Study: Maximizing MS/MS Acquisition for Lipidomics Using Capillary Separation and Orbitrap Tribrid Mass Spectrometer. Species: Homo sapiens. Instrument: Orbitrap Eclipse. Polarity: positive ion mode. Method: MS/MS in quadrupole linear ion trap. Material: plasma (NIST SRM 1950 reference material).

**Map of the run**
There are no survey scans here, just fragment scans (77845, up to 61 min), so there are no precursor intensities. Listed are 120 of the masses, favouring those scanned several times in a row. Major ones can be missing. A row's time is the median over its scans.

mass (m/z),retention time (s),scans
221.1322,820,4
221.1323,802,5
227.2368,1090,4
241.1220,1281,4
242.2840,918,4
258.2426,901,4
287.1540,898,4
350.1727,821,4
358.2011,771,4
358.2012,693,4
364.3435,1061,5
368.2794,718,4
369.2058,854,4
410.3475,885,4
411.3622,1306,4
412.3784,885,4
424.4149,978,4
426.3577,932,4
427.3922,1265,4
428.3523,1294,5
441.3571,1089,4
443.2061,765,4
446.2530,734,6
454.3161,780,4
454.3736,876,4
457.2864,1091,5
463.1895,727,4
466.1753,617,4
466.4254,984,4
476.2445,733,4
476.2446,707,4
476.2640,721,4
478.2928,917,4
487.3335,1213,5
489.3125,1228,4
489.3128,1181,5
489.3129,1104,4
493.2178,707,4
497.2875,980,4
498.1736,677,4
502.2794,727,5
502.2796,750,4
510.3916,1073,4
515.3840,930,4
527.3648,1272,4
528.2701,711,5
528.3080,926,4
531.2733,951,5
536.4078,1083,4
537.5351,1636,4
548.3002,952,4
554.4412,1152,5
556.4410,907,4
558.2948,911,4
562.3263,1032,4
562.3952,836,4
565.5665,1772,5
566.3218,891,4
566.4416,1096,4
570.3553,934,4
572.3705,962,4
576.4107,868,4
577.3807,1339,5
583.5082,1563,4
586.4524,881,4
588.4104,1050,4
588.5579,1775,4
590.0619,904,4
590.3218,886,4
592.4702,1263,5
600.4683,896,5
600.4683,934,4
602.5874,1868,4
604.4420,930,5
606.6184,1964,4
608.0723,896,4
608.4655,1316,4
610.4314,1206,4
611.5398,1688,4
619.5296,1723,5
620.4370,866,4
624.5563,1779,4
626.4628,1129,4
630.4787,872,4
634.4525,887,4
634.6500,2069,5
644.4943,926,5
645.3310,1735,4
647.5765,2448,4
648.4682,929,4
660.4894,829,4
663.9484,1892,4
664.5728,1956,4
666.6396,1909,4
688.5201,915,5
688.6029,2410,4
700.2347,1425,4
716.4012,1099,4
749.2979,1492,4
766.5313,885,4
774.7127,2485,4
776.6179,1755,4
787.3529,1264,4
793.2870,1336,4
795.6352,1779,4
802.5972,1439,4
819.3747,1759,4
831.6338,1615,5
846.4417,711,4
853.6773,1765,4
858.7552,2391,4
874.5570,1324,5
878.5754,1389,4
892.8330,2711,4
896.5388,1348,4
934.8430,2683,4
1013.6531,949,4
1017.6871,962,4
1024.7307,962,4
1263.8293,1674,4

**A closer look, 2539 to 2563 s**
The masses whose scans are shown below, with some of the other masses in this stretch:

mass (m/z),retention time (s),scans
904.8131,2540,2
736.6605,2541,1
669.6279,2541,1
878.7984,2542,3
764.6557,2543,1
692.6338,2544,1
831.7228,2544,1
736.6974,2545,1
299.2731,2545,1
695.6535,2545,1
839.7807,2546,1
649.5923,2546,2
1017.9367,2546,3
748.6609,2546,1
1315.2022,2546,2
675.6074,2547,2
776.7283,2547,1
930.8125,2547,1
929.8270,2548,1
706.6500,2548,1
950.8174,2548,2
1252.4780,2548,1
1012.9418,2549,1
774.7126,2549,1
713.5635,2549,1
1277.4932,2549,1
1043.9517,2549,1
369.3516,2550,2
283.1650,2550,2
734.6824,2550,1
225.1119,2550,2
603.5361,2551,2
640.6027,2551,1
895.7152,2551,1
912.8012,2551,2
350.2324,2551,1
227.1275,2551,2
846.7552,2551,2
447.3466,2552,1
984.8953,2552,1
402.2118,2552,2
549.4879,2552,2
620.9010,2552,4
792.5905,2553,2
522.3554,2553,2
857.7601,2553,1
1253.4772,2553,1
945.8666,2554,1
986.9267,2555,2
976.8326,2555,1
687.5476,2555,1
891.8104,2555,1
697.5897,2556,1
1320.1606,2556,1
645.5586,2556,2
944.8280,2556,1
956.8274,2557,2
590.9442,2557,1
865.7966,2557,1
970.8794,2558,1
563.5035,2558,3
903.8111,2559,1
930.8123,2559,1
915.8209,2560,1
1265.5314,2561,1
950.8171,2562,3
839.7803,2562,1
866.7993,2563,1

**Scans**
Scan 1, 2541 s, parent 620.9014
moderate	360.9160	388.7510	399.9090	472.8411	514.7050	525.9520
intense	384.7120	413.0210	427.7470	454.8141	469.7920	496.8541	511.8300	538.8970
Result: Reads as inorganic or metal-containing ion.

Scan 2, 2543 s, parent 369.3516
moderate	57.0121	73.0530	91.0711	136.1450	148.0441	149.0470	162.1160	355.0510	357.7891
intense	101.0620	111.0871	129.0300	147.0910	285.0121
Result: Best ion formula, uncertain: C27H45+. Possibly formed in the source. Some main peaks are unassigned, so the spectrum may be mixed.

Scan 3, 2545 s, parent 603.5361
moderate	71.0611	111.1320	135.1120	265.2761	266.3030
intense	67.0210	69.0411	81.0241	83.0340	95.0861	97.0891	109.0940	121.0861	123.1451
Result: Best ion formula, uncertain: C39H71O4+. A better scan would help confirm this. Some main peaks are unassigned, so the spectrum may be mixed.

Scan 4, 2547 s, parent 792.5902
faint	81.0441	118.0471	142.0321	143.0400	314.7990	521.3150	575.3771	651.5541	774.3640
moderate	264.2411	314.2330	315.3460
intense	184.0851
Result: Likely the lipid PC 38:4 (C46H84NO8P, [M+H-H2O]+).

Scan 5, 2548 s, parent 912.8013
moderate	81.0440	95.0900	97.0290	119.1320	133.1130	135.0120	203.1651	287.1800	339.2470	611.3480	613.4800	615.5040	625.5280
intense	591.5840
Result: Best ion formula, uncertain: C58H106NO6+.
Fragment ions: 613.4800 C39H65O5+; 591.5840 C43H75+; 97.0290 C5H5O2+

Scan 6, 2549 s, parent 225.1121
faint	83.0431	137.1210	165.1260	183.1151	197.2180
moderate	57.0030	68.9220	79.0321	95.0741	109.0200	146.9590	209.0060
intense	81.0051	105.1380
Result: Composition C12H17O4+; not identified further. A better scan would help confirm this.

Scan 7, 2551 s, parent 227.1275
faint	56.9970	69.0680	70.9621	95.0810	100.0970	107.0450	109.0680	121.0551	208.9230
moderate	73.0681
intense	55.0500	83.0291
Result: Composition C12H19O4+; not identified further. A better scan would help confirm this. Some main peaks are unassigned, so the spectrum may be mixed.

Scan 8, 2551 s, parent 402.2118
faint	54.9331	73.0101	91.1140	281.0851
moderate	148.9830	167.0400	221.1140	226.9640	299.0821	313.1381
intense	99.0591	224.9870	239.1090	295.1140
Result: Reads as siloxane background ion. A better scan would help confirm this.

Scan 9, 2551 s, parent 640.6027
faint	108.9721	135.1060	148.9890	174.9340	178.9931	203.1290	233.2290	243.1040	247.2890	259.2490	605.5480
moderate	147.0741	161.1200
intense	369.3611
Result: Best ion formula, uncertain: C43H78NO2+.

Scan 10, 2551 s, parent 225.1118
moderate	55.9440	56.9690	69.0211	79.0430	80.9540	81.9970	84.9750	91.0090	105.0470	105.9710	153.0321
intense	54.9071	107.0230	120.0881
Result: Composition C12H17O4+; not identified further. A better scan would help confirm this. Some main peaks are unassigned, so the spectrum may be mixed.

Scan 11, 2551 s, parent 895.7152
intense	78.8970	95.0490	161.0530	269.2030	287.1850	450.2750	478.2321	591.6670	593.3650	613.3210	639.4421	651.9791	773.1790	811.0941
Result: No annotation.

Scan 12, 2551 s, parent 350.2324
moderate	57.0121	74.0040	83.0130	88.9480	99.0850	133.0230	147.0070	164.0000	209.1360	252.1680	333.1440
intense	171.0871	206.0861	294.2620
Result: No confident match or formula.

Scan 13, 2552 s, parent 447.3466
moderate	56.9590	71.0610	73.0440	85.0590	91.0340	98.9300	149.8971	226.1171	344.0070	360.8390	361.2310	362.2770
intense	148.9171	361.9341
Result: Best ion formula, uncertain: C28H47O4+. Some main peaks are unassigned, so the spectrum may be mixed.

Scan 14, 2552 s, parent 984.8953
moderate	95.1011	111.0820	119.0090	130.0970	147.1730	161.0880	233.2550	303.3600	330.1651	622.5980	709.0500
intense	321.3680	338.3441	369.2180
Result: Best ion formula, uncertain: C63H118NO6+.

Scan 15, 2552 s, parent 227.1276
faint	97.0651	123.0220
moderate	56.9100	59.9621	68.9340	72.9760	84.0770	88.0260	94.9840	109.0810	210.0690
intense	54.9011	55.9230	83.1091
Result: Composition C12H19O4+; not identified further. A better scan would help confirm this. Some main peaks are unassigned, so the spectrum may be mixed.

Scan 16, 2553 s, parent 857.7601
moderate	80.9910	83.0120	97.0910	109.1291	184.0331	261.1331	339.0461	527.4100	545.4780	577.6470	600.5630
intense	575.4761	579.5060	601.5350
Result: Best ion formula, uncertain: C55H101O6+. Another ion of the same compound would help confirm this.

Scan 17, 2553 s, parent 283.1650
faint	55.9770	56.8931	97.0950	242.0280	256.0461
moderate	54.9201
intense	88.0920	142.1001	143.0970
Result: Best ion formula, uncertain: C14H23N2O4+. A better scan would help confirm this. Some main peaks are unassigned, so the spectrum may be mixed.

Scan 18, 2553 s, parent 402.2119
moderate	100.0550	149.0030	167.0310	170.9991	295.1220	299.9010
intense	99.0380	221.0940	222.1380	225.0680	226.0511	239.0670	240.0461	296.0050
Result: Reads as siloxane background ion. A better scan would help confirm this.

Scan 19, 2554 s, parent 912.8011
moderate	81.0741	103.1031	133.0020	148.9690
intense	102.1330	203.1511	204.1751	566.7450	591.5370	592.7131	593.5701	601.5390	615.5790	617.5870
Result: Composition C58H106NO6+; not identified further.

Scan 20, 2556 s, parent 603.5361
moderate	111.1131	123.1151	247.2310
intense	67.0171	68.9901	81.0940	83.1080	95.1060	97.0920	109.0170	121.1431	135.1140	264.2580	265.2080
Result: Best ion formula, uncertain: C39H71O4+. A better scan would help confirm this. Some main peaks are unassigned, so the spectrum may be mixed.

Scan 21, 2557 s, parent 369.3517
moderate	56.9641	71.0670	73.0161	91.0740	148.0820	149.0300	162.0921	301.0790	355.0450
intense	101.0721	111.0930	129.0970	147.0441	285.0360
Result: Best ion formula, uncertain: C27H45+. Possibly formed in the source. Some main peaks are unassigned, so the spectrum may be mixed.

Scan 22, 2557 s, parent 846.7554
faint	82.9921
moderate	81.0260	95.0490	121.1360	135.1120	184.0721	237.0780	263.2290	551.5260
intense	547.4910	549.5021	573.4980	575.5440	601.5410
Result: Best ion formula, uncertain: C53H100NO6+.

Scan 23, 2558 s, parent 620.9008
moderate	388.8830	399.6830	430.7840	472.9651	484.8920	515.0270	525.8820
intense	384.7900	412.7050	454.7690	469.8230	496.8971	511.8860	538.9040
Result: Reads as inorganic or metal-containing ion.

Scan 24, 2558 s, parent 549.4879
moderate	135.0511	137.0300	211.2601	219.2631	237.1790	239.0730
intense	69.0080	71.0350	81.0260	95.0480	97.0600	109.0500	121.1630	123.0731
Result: No annotation.

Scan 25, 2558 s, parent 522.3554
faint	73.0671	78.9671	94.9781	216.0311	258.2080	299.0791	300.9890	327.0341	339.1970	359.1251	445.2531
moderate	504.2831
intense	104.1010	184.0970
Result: Composition C26H53NO7P+; not identified further. A better scan would help confirm this.
Fragment ions: 184.0970 C9H14NO3+

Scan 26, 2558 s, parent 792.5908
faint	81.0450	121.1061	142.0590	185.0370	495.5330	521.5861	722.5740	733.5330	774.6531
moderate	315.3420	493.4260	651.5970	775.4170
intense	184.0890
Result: A weak lead: PC 38:4, C46H84NO8P, [M+H-H2O]+.

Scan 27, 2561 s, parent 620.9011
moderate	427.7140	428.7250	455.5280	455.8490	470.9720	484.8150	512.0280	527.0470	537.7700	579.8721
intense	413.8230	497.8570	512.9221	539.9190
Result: Reads as inorganic or metal-containing ion.

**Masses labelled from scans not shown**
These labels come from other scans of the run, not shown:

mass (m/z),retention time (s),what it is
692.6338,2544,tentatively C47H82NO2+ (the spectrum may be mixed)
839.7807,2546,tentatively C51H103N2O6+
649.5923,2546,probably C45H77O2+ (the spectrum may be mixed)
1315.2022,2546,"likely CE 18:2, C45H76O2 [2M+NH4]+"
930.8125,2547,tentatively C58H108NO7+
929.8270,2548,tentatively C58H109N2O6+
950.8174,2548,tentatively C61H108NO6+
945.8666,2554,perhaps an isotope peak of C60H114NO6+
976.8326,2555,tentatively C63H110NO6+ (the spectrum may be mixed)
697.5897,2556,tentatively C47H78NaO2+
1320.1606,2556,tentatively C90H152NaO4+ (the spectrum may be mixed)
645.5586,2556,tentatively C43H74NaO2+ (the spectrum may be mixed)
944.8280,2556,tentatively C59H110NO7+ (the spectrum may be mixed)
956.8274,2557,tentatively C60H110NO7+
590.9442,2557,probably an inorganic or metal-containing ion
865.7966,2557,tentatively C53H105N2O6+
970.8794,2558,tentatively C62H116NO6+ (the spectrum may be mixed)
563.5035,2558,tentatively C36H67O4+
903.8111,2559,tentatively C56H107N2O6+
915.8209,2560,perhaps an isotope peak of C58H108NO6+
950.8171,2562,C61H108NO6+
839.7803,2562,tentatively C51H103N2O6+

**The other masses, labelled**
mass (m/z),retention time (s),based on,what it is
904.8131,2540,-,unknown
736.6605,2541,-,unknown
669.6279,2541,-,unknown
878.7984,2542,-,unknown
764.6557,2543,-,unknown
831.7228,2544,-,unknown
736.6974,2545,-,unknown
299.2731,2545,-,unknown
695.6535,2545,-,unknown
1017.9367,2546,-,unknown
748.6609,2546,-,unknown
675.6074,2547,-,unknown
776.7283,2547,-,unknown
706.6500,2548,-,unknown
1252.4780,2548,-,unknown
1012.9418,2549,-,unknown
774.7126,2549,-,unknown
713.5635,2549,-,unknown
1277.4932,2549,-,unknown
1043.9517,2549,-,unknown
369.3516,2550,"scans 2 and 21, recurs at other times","tentatively C27H45+ (the spectrum may be mixed) (perhaps background, or a peak's tail)"
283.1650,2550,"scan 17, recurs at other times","tentatively C14H23N2O4+ (the spectrum may be mixed) (perhaps background, or a peak's tail)"
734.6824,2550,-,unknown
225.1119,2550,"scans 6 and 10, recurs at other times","probably C12H17O4+ (perhaps background, or a peak's tail)"
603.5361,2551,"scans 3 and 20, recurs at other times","tentatively C39H71O4+ (the spectrum may be mixed) (perhaps background, or a peak's tail)"
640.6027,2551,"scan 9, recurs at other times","tentatively C43H78NO2+ (perhaps background, or a peak's tail)"
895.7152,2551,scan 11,unknown
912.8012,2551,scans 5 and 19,tentatively C58H106NO6+
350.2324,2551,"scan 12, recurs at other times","unknown (perhaps background, or a peak's tail)"
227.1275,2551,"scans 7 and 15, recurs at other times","probably C12H19O4+ (the spectrum may be mixed) (perhaps background, or a peak's tail)"
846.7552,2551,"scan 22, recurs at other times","tentatively C53H100NO6+ (perhaps background, or a peak's tail)"
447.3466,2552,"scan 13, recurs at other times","tentatively C28H47O4+ (the spectrum may be mixed) (perhaps background, or a peak's tail)"
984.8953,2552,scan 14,tentatively C63H118NO6+
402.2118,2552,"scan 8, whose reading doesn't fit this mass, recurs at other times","unknown (perhaps background, or a peak's tail)"
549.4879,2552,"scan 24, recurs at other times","unknown (perhaps background, or a peak's tail)"
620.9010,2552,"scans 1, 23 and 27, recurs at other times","probably an inorganic or metal-containing ion (perhaps background, or a peak's tail)"
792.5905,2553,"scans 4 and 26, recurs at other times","likely PC 38:4, C46H84NO8P [M+H-H2O]+ (perhaps background, or a peak's tail)"
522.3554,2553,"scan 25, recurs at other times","probably C26H53NO7P+ (perhaps background, or a peak's tail)"
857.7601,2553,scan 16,tentatively C55H101O6+
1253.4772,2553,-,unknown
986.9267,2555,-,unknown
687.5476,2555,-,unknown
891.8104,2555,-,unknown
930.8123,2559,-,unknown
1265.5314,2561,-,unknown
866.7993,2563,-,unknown